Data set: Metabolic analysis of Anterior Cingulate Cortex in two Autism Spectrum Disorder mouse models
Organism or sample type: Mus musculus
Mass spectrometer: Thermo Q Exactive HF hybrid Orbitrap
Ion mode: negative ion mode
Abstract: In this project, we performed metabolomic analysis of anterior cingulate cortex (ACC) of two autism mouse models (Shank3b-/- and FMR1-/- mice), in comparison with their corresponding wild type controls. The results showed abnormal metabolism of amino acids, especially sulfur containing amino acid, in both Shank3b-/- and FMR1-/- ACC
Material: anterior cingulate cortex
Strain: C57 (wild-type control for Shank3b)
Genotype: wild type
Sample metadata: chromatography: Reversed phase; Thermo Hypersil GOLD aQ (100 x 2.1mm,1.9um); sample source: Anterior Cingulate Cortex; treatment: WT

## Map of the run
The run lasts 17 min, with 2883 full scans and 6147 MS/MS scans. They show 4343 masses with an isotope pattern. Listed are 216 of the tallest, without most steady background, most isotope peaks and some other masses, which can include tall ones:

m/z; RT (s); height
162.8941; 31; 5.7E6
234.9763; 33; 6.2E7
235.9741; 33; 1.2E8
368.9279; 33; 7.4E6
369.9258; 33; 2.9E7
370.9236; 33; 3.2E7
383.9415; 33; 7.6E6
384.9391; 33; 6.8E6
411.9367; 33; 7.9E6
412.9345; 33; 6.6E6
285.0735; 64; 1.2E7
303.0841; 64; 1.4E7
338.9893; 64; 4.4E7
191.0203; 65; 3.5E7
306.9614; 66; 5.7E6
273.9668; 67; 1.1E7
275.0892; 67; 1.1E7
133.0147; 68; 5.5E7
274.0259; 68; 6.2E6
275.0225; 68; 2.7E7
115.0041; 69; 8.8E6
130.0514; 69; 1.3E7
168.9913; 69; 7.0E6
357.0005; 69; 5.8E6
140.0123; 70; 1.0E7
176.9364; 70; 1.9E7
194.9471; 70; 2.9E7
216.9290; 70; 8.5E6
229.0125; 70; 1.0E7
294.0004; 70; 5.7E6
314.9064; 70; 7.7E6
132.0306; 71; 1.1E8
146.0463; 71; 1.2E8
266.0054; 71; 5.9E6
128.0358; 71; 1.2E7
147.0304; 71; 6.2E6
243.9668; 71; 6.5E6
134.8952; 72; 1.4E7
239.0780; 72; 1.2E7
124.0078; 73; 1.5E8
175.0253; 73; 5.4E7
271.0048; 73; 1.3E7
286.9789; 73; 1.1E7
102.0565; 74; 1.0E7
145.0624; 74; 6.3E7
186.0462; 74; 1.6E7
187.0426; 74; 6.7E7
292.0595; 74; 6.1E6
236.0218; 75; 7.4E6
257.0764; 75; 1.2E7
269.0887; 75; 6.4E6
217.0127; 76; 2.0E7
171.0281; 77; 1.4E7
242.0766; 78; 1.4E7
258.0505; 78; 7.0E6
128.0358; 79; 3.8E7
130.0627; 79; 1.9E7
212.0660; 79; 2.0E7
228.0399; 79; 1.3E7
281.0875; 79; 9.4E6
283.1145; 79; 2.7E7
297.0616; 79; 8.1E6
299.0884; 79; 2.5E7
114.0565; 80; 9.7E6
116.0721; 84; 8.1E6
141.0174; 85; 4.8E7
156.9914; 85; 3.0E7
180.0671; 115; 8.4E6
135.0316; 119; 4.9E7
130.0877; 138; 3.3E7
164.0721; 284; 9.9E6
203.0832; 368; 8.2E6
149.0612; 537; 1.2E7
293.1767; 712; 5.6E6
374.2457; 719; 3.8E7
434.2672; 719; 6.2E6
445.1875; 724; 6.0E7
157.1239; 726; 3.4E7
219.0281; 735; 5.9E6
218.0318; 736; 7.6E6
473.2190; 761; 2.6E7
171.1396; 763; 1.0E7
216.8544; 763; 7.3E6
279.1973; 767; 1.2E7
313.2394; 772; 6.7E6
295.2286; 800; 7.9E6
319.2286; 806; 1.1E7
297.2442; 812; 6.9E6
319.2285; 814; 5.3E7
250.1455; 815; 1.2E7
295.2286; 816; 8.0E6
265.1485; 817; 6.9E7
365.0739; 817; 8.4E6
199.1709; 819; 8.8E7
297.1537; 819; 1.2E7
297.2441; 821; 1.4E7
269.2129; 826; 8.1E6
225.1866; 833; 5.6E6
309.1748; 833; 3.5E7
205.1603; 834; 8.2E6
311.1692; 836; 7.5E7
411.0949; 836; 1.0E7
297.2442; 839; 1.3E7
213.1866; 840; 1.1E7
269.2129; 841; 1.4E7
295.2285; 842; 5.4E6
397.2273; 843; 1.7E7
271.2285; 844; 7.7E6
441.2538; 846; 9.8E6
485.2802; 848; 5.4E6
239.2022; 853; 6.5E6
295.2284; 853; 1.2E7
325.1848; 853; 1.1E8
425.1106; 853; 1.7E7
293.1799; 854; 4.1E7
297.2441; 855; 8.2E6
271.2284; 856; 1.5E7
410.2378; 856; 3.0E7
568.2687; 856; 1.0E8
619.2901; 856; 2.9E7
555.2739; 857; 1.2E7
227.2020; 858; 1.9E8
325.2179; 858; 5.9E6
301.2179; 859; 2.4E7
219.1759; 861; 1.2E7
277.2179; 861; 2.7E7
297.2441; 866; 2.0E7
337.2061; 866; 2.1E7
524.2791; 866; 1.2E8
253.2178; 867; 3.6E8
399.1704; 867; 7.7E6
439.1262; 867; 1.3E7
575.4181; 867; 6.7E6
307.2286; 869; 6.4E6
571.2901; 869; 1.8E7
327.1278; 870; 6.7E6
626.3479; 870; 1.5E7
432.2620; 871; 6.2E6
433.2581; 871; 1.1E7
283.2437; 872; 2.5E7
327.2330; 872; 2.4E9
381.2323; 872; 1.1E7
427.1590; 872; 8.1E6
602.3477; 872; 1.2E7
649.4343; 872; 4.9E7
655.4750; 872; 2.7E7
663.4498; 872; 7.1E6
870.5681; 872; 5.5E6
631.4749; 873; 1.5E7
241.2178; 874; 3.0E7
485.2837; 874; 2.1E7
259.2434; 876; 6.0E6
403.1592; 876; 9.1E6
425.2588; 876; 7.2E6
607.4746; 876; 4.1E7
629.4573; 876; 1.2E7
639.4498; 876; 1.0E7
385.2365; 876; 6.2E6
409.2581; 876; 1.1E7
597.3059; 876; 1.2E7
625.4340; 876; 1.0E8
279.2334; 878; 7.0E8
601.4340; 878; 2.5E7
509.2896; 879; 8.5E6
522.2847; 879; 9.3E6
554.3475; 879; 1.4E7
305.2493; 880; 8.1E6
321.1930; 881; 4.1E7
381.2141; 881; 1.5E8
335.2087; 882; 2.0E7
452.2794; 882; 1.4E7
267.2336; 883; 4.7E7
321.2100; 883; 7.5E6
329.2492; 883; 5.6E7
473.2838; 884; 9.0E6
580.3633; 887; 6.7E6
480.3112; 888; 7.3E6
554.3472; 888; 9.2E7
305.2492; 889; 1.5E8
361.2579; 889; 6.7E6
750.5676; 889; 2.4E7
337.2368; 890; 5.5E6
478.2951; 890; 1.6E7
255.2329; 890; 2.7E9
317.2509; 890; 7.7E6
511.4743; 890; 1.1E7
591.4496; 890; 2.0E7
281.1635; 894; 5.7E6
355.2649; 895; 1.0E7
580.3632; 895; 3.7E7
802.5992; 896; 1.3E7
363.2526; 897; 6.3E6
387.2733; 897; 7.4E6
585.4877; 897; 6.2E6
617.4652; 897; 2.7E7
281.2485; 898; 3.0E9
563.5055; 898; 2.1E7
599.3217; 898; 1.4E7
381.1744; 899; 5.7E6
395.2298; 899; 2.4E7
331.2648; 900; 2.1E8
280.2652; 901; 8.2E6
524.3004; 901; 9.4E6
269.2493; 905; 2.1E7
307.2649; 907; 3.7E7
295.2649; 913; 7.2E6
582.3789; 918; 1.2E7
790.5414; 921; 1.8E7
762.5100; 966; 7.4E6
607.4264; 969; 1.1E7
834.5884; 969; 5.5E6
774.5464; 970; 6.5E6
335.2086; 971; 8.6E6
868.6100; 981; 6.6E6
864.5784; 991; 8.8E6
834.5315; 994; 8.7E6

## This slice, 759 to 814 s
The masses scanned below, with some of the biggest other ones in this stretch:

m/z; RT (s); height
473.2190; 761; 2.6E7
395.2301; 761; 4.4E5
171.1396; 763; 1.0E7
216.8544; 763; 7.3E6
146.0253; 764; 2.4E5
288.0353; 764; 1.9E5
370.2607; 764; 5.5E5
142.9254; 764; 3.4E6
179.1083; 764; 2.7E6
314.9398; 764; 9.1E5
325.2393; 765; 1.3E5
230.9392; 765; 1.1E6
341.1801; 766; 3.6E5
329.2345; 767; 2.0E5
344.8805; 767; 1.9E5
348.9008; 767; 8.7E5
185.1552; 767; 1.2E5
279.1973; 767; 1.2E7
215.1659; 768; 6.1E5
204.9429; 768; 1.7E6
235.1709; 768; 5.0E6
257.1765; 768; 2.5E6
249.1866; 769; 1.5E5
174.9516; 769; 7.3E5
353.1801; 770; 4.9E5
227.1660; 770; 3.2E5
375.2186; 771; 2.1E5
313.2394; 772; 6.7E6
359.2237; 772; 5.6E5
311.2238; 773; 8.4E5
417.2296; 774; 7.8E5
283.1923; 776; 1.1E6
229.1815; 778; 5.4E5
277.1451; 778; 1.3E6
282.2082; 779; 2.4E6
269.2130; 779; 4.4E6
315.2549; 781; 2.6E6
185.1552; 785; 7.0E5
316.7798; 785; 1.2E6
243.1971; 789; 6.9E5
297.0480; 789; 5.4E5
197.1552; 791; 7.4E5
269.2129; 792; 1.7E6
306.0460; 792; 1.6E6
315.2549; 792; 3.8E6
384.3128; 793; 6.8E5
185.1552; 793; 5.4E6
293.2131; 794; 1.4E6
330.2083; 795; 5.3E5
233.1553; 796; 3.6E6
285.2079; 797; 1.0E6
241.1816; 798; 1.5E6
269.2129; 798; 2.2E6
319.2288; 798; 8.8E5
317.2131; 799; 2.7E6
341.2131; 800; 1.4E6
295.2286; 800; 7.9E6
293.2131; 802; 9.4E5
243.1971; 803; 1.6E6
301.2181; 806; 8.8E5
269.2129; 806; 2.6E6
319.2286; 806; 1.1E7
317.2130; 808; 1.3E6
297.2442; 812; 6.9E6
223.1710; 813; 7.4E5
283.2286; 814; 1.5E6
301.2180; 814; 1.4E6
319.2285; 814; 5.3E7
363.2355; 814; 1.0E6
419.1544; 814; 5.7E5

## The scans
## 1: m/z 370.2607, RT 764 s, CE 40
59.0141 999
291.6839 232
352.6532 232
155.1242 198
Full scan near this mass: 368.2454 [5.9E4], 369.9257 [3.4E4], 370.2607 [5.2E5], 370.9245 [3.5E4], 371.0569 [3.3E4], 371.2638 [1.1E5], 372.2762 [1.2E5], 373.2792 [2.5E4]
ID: Ion formula probably C20H36NO5-. Estimated probability 0.90.

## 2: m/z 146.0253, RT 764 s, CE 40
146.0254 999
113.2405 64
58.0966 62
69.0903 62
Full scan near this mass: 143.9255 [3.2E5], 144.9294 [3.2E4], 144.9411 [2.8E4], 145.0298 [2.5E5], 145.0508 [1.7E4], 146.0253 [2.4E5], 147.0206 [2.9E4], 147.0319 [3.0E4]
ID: Ion formula C8H4NO2-; adduct and structure open. A better scan would help confirm this.

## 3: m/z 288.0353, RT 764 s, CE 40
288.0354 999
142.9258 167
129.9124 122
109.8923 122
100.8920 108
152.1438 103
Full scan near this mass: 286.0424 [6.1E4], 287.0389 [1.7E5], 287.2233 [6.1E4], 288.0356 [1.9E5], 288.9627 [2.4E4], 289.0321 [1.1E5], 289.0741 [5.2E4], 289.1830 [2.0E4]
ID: Reads as inorganic or metal-containing ion. Estimated probability 0.65.

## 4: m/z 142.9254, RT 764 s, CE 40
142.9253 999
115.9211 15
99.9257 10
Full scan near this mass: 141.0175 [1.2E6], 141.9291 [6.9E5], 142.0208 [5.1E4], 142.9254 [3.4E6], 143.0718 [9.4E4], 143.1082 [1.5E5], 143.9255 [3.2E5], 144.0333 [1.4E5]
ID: Ion formula probably C3BrN2-.

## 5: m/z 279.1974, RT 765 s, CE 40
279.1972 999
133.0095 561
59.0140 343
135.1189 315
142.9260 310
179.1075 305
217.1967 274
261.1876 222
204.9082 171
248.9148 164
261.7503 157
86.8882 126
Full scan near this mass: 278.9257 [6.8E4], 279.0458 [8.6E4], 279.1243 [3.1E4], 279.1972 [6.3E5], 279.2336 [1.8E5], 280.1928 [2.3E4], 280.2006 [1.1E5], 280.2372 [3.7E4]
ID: Precursor loses H2O to 261.1876. Ion formula C17H27O3-; adduct and structure open.

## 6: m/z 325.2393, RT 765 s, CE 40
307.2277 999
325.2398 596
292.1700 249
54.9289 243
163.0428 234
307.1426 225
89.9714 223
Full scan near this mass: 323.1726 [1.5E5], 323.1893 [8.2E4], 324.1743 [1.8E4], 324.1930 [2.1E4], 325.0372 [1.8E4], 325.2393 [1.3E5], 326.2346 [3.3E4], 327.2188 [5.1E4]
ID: Precursor loses H2O to 307.2277. Ion formula probably C19H33O4-.

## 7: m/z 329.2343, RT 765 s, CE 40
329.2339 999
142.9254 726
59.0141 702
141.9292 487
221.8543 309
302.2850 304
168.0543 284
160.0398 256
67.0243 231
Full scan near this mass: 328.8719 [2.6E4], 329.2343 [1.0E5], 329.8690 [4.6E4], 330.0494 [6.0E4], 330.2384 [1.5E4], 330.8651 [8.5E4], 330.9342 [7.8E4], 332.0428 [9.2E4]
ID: Ion formula probably C18H33O5-. A better scan would help confirm this. Some main peaks are unassigned, so the spectrum may be mixed.

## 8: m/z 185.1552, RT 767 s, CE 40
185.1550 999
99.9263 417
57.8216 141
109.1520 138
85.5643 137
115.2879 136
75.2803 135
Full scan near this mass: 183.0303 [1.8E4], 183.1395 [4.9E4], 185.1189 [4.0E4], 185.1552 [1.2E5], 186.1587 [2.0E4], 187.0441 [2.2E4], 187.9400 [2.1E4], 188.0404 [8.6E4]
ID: Ion formula C11H21O2-; adduct and structure open. A better scan would help confirm this.

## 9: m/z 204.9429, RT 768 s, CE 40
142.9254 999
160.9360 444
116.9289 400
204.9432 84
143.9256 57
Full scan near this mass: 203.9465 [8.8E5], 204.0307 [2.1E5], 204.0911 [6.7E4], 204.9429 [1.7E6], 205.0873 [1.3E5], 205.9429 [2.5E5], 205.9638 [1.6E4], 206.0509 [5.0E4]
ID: Reads as inorganic or metal-containing ion. Estimated probability 0.80.

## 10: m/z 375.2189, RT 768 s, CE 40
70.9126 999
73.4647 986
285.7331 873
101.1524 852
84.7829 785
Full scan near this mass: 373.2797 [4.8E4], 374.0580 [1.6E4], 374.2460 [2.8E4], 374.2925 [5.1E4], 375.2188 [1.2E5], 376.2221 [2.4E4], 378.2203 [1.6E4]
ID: Ion formula probably C22H31O5-. A better scan would help confirm this. Some main peaks are unassigned, so the spectrum may be mixed.

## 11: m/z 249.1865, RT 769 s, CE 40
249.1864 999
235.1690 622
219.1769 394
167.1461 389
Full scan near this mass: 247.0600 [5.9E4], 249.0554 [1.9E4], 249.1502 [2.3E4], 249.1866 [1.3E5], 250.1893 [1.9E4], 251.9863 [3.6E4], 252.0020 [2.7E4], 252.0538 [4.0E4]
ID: Precursor loses CH2O to 219.1769. Ion formula C16H25O2-; adduct and structure open.

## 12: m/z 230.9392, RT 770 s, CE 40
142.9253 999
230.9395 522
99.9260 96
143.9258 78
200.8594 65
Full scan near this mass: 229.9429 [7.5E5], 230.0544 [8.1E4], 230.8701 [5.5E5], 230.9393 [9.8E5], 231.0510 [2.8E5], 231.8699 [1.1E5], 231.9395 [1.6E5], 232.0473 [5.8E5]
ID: Reads as inorganic or metal-containing ion. Estimated probability 0.80.

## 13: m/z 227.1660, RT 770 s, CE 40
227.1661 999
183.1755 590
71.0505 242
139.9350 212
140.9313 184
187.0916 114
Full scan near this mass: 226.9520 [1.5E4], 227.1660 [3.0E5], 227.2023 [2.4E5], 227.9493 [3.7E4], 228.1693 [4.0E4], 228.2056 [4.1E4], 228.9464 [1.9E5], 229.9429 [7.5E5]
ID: C13H23O3-; most likely C13H24O3 as [M-H]-. No structure assigned. Estimated probability 0.97.
Candidates for C13H24O3 [M-H]-, with the chance of each: 0.23 11-oxotridecanoic acid, CCC(=O)CCCCCCCCCC(=O)O; 0.11 4-oxotridecanoic acid, CCCCCCCCCC(=O)CCC(=O)O; 0.04 10-keto tridecanoic acid, CCCC(=O)CCCCCCCCC(=O)O; 0.03 12-keto tridecanoic acid, CC(=O)CCCCCCCCCCC(=O)O; 0.59 not listed

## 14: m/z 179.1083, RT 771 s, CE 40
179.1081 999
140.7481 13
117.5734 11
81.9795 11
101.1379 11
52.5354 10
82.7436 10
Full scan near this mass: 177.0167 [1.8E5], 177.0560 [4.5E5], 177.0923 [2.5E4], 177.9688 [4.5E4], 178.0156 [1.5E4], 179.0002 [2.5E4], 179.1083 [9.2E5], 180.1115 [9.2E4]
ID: Ion formula C11H15O2-; adduct and structure open. A better scan would help confirm this.

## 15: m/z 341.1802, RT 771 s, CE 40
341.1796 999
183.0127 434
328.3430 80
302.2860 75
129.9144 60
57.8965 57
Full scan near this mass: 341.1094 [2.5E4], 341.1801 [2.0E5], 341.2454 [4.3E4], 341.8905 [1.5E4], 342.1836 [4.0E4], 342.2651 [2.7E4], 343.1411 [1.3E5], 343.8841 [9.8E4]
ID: Ion formula probably C18H29O4S-. A better scan would help confirm this. Estimated probability 0.70.

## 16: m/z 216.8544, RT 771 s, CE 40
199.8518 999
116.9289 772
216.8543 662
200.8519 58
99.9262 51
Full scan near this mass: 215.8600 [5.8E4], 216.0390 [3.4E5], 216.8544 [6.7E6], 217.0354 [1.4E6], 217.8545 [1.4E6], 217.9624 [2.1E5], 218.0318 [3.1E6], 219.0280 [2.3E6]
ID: Reads as inorganic or metal-containing ion. Estimated probability 0.80.

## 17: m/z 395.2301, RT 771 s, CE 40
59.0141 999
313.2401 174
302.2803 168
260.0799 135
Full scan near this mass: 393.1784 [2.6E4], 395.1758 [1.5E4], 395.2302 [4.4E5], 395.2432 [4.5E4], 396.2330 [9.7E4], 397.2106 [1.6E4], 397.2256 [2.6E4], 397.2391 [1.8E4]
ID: Ion formula probably C18H35O9-. A better scan would help confirm this. Estimated probability 0.72.

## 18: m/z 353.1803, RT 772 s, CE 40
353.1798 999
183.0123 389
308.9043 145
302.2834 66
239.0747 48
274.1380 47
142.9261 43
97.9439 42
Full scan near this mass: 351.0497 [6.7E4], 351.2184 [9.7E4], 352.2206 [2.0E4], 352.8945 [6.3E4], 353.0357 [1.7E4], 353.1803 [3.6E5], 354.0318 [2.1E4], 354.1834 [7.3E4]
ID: Ion formula probably C19H29O4S-. Estimated probability 0.50.

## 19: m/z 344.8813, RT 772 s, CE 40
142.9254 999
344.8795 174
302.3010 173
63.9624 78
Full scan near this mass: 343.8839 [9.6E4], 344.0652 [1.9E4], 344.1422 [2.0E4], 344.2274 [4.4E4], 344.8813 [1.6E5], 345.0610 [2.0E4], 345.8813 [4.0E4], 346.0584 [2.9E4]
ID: Reads as inorganic or metal-containing ion. Estimated probability 0.80.

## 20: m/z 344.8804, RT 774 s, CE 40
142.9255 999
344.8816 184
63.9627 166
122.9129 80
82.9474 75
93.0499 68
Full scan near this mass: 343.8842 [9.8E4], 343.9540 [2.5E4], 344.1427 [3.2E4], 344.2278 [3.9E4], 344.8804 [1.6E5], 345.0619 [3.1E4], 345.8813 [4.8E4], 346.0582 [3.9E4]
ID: Reads as inorganic or metal-containing ion. Estimated probability 0.65.

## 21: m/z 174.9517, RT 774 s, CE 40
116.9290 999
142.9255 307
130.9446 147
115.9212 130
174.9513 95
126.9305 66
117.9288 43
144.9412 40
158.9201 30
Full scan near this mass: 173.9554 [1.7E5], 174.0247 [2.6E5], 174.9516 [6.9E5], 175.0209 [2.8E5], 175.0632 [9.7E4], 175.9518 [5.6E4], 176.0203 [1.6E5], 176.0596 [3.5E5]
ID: Reads as inorganic or metal-containing ion. Estimated probability 0.80.

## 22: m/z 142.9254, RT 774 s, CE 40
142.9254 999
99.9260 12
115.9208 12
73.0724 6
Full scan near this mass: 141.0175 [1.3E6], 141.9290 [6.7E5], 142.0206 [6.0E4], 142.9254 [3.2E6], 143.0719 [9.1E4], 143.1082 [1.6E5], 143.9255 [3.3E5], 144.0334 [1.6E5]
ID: C3BrN2-; most likely C3HBrN2 as [M-H]-. No structure assigned.

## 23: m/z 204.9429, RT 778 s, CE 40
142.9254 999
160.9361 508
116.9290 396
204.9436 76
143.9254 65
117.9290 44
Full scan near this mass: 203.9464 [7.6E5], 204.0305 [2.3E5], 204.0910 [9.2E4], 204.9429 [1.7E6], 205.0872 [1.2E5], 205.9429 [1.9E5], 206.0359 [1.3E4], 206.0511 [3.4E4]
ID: Reads as inorganic or metal-containing ion. Estimated probability 0.80.

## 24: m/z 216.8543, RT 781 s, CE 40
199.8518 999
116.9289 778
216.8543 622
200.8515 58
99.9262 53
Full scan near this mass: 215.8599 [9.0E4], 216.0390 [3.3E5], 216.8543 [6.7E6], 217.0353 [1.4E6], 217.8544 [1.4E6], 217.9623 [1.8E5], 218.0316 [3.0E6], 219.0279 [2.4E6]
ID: Reads as inorganic or metal-containing ion. Estimated probability 0.80.

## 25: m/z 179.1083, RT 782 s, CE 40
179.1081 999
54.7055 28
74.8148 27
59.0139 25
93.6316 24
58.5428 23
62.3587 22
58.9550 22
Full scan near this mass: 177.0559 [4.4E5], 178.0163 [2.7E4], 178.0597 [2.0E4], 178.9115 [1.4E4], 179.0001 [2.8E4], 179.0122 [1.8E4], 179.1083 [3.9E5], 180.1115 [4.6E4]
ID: Ion formula probably C11H15O2-. A better scan would help confirm this.

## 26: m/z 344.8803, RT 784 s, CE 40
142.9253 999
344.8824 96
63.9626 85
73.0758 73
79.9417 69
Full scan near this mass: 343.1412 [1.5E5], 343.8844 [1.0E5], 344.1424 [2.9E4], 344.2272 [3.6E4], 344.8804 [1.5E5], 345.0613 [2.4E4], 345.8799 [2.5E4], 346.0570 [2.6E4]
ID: Reads as inorganic or metal-containing ion. Estimated probability 0.65.

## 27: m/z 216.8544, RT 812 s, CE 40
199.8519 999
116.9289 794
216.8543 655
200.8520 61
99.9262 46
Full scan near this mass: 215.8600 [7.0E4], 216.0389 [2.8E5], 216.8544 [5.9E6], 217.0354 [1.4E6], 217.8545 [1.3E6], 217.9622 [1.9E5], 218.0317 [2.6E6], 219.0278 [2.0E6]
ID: Reads as inorganic or metal-containing ion. Estimated probability 0.80.

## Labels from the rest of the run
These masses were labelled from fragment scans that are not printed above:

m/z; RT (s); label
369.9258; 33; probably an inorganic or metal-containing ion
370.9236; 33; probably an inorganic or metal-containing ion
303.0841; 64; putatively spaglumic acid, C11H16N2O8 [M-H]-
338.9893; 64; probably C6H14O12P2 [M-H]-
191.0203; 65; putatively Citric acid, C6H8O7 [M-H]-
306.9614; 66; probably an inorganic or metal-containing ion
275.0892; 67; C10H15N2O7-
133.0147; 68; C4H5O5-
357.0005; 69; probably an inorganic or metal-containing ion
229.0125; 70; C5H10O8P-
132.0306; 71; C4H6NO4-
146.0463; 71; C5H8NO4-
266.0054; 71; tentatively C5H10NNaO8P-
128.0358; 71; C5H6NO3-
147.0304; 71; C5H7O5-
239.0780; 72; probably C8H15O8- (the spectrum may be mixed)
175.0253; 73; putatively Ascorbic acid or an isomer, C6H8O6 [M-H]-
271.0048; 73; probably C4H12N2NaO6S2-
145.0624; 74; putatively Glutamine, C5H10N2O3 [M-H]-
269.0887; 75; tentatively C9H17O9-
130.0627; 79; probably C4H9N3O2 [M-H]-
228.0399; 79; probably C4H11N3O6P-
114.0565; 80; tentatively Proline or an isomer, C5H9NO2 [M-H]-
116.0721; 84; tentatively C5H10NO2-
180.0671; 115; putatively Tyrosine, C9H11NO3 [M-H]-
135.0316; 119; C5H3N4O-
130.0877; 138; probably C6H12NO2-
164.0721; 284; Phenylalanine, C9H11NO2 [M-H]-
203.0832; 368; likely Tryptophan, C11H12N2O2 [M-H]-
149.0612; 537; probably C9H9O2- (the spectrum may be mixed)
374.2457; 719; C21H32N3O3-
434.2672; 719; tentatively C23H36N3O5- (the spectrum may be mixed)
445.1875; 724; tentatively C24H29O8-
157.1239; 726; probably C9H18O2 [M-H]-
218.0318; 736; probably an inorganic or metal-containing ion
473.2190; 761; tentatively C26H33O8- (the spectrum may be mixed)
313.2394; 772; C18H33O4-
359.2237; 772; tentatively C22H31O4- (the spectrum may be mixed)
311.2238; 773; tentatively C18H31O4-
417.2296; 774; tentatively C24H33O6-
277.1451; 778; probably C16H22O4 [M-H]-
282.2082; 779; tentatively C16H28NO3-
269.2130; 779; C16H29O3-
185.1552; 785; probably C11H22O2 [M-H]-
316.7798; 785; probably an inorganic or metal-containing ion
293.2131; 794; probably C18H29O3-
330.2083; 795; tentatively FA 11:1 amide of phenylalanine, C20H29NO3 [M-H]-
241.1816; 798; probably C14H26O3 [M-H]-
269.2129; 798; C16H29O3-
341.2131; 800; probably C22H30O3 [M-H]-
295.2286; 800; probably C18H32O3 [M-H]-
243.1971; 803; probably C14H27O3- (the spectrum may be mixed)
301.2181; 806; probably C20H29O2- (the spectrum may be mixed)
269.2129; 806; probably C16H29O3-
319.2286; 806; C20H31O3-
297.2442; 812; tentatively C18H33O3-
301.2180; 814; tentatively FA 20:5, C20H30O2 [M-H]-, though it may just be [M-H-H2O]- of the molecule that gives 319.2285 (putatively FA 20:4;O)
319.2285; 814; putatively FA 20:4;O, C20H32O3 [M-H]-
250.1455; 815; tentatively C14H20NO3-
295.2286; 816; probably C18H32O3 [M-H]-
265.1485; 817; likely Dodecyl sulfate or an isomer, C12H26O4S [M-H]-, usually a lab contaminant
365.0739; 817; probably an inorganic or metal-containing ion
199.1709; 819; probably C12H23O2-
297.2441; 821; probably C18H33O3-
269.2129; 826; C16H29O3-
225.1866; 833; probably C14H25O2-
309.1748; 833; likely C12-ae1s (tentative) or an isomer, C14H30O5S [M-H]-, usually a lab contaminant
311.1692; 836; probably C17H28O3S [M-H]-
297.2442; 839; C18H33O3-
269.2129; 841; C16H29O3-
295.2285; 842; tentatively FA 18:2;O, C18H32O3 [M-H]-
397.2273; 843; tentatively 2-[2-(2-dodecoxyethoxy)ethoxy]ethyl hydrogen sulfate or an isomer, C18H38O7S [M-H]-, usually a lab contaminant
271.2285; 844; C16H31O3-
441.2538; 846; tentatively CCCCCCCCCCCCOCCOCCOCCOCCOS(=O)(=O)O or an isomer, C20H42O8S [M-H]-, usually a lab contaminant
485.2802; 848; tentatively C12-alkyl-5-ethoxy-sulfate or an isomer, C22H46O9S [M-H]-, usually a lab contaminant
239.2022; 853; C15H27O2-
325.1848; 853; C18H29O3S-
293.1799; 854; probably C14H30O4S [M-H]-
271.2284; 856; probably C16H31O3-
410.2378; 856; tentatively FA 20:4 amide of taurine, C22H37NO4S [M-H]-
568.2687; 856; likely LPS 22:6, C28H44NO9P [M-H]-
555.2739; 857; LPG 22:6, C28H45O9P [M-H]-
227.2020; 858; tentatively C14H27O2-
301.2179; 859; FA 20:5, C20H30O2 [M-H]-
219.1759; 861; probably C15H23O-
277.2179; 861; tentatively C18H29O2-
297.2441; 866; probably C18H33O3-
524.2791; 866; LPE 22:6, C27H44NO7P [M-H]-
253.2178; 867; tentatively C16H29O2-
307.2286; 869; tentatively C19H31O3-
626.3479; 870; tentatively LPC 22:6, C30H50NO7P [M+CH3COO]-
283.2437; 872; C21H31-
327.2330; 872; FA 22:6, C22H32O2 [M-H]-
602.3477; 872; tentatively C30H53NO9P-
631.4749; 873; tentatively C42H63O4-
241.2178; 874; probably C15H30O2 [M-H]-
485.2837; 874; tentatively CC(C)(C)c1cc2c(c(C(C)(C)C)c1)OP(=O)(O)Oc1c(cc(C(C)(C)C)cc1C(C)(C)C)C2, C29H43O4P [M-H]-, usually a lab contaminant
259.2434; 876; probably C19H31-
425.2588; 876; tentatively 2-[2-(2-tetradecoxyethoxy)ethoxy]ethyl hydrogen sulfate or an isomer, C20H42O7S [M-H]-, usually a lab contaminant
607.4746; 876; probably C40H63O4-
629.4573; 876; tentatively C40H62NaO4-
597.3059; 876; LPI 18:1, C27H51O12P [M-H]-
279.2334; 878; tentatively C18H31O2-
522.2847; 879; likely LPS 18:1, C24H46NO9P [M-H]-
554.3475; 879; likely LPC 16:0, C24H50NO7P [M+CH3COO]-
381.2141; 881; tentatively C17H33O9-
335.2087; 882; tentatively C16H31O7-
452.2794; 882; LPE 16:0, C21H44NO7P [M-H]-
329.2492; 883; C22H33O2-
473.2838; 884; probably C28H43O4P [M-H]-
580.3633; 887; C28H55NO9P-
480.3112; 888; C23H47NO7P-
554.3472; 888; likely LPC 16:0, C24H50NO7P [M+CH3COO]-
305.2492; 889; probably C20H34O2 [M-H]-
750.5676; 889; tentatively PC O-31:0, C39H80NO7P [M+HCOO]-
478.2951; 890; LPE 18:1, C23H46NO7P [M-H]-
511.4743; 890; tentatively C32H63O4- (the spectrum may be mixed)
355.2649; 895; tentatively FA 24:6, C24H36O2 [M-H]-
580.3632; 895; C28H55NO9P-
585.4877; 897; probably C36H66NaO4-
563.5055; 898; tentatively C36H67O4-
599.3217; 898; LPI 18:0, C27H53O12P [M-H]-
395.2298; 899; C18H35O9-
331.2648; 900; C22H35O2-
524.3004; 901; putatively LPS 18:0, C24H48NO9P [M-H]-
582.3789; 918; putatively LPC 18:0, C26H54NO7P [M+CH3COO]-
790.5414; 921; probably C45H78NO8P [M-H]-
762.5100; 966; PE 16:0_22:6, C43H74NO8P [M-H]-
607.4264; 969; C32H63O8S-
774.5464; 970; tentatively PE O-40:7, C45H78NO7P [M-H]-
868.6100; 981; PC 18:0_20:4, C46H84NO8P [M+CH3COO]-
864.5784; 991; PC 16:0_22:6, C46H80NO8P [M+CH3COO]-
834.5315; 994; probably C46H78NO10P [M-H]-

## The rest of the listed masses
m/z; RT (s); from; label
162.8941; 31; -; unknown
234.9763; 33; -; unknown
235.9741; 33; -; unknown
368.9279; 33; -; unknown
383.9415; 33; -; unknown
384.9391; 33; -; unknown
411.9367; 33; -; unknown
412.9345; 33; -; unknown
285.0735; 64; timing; probably [M-H-H2O]- of the molecule that gives 303.0841 (putatively spaglumic acid)
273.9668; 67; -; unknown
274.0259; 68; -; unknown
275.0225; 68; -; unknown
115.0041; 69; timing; probably [M-H-H2O]- of the molecule that gives 133.0147 (C4H6O5)
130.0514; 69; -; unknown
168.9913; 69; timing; probably [M+Cl]- of the molecule that gives 133.0147 (C4H6O5)
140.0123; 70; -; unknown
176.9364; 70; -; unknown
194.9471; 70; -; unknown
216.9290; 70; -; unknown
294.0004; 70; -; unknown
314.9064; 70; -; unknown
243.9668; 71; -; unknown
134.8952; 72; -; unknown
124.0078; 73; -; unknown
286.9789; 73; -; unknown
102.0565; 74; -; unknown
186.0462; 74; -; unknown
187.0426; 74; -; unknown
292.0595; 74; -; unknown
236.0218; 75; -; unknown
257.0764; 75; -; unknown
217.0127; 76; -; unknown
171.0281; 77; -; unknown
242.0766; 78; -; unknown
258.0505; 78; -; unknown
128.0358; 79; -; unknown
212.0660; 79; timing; probably [M-H+CH3COONa]- of the molecule that gives 130.0627 (C4H9N3O2)
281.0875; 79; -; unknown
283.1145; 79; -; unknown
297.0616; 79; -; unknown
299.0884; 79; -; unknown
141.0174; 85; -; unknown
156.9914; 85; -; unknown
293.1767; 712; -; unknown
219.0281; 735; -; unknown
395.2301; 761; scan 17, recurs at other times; tentatively C18H35O9- (perhaps background, or a peak's tail)
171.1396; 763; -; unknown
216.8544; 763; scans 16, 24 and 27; probably an inorganic or metal-containing ion
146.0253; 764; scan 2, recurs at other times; probably C8H4NO2- (perhaps background, or a peak's tail)
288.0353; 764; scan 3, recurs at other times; probably an inorganic or metal-containing ion (perhaps background, or a peak's tail)
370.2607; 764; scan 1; tentatively C20H36NO5-
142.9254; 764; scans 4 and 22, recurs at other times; probably C3HBrN2 [M-H]- (perhaps background, or a peak's tail)
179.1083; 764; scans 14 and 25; probably C11H15O2-
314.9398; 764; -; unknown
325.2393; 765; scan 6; tentatively C19H33O4-
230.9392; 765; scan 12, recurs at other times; probably an inorganic or metal-containing ion (perhaps background, or a peak's tail)
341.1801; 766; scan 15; tentatively C18H29O4S-
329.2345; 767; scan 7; tentatively C18H33O5- (the spectrum may be mixed)
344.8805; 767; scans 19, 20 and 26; probably an inorganic or metal-containing ion
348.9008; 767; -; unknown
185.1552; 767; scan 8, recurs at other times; probably C11H21O2- (perhaps background, or a peak's tail)
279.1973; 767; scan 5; probably C17H27O3-
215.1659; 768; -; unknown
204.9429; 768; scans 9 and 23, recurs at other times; probably an inorganic or metal-containing ion (perhaps background, or a peak's tail)
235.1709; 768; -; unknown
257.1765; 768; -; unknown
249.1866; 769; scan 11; probably C16H25O2-
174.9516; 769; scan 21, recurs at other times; probably an inorganic or metal-containing ion (perhaps background, or a peak's tail)
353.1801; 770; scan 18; tentatively C19H29O4S-
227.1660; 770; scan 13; probably C13H24O3 [M-H]-
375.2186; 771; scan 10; tentatively C22H31O5- (the spectrum may be mixed)
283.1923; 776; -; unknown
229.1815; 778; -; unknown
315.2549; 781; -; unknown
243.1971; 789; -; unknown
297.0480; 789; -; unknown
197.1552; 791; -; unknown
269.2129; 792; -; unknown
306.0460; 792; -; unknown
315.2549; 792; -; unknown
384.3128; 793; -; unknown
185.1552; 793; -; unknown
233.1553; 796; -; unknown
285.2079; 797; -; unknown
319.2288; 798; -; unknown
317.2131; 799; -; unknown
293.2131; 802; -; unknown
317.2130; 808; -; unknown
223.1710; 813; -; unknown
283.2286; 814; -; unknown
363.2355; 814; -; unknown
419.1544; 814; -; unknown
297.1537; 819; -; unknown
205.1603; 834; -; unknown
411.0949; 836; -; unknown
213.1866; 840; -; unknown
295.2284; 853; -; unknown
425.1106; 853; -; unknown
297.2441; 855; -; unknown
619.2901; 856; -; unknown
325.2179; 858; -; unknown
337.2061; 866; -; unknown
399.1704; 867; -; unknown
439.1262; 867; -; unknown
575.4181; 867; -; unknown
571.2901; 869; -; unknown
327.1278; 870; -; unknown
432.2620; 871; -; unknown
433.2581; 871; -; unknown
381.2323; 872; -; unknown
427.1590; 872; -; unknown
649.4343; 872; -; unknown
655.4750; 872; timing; probably [2M-H]- of the molecule that gives 327.2330 (FA 22:6)
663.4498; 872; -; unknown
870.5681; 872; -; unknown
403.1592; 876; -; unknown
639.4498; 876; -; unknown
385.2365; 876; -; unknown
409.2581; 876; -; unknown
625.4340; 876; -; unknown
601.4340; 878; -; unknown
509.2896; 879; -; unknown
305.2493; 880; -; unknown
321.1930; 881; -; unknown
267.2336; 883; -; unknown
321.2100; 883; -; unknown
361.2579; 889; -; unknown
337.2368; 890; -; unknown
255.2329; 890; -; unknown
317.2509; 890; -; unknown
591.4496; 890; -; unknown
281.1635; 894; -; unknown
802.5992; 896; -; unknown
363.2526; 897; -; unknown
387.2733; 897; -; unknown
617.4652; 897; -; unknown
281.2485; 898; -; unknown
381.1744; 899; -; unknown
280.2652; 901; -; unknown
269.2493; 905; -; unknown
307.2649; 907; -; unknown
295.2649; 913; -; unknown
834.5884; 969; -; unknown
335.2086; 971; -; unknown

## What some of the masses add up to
- At 64 s, 2 masses probably come from one molecule, putatively spaglumic acid (C11H16N2O8): 303.0841 [M-H]- and 285.0735 [M-H-H2O]-.
- At 68 s, 3 masses probably come from one molecule, C4H6O5: 133.0147 [M-H]-, 168.9913 [M+Cl]- and 115.0041 [M-H-H2O]-.
- At 79 s, 2 masses probably come from one molecule, C4H9N3O2: 130.0627 [M-H]- and 212.0660 [M-H+CH3COONa]-.
- At 872 s, 2 masses probably come from one molecule, FA 22:6 (C22H32O2): 327.2330 [M-H]- and 655.4750 [2M-H]-.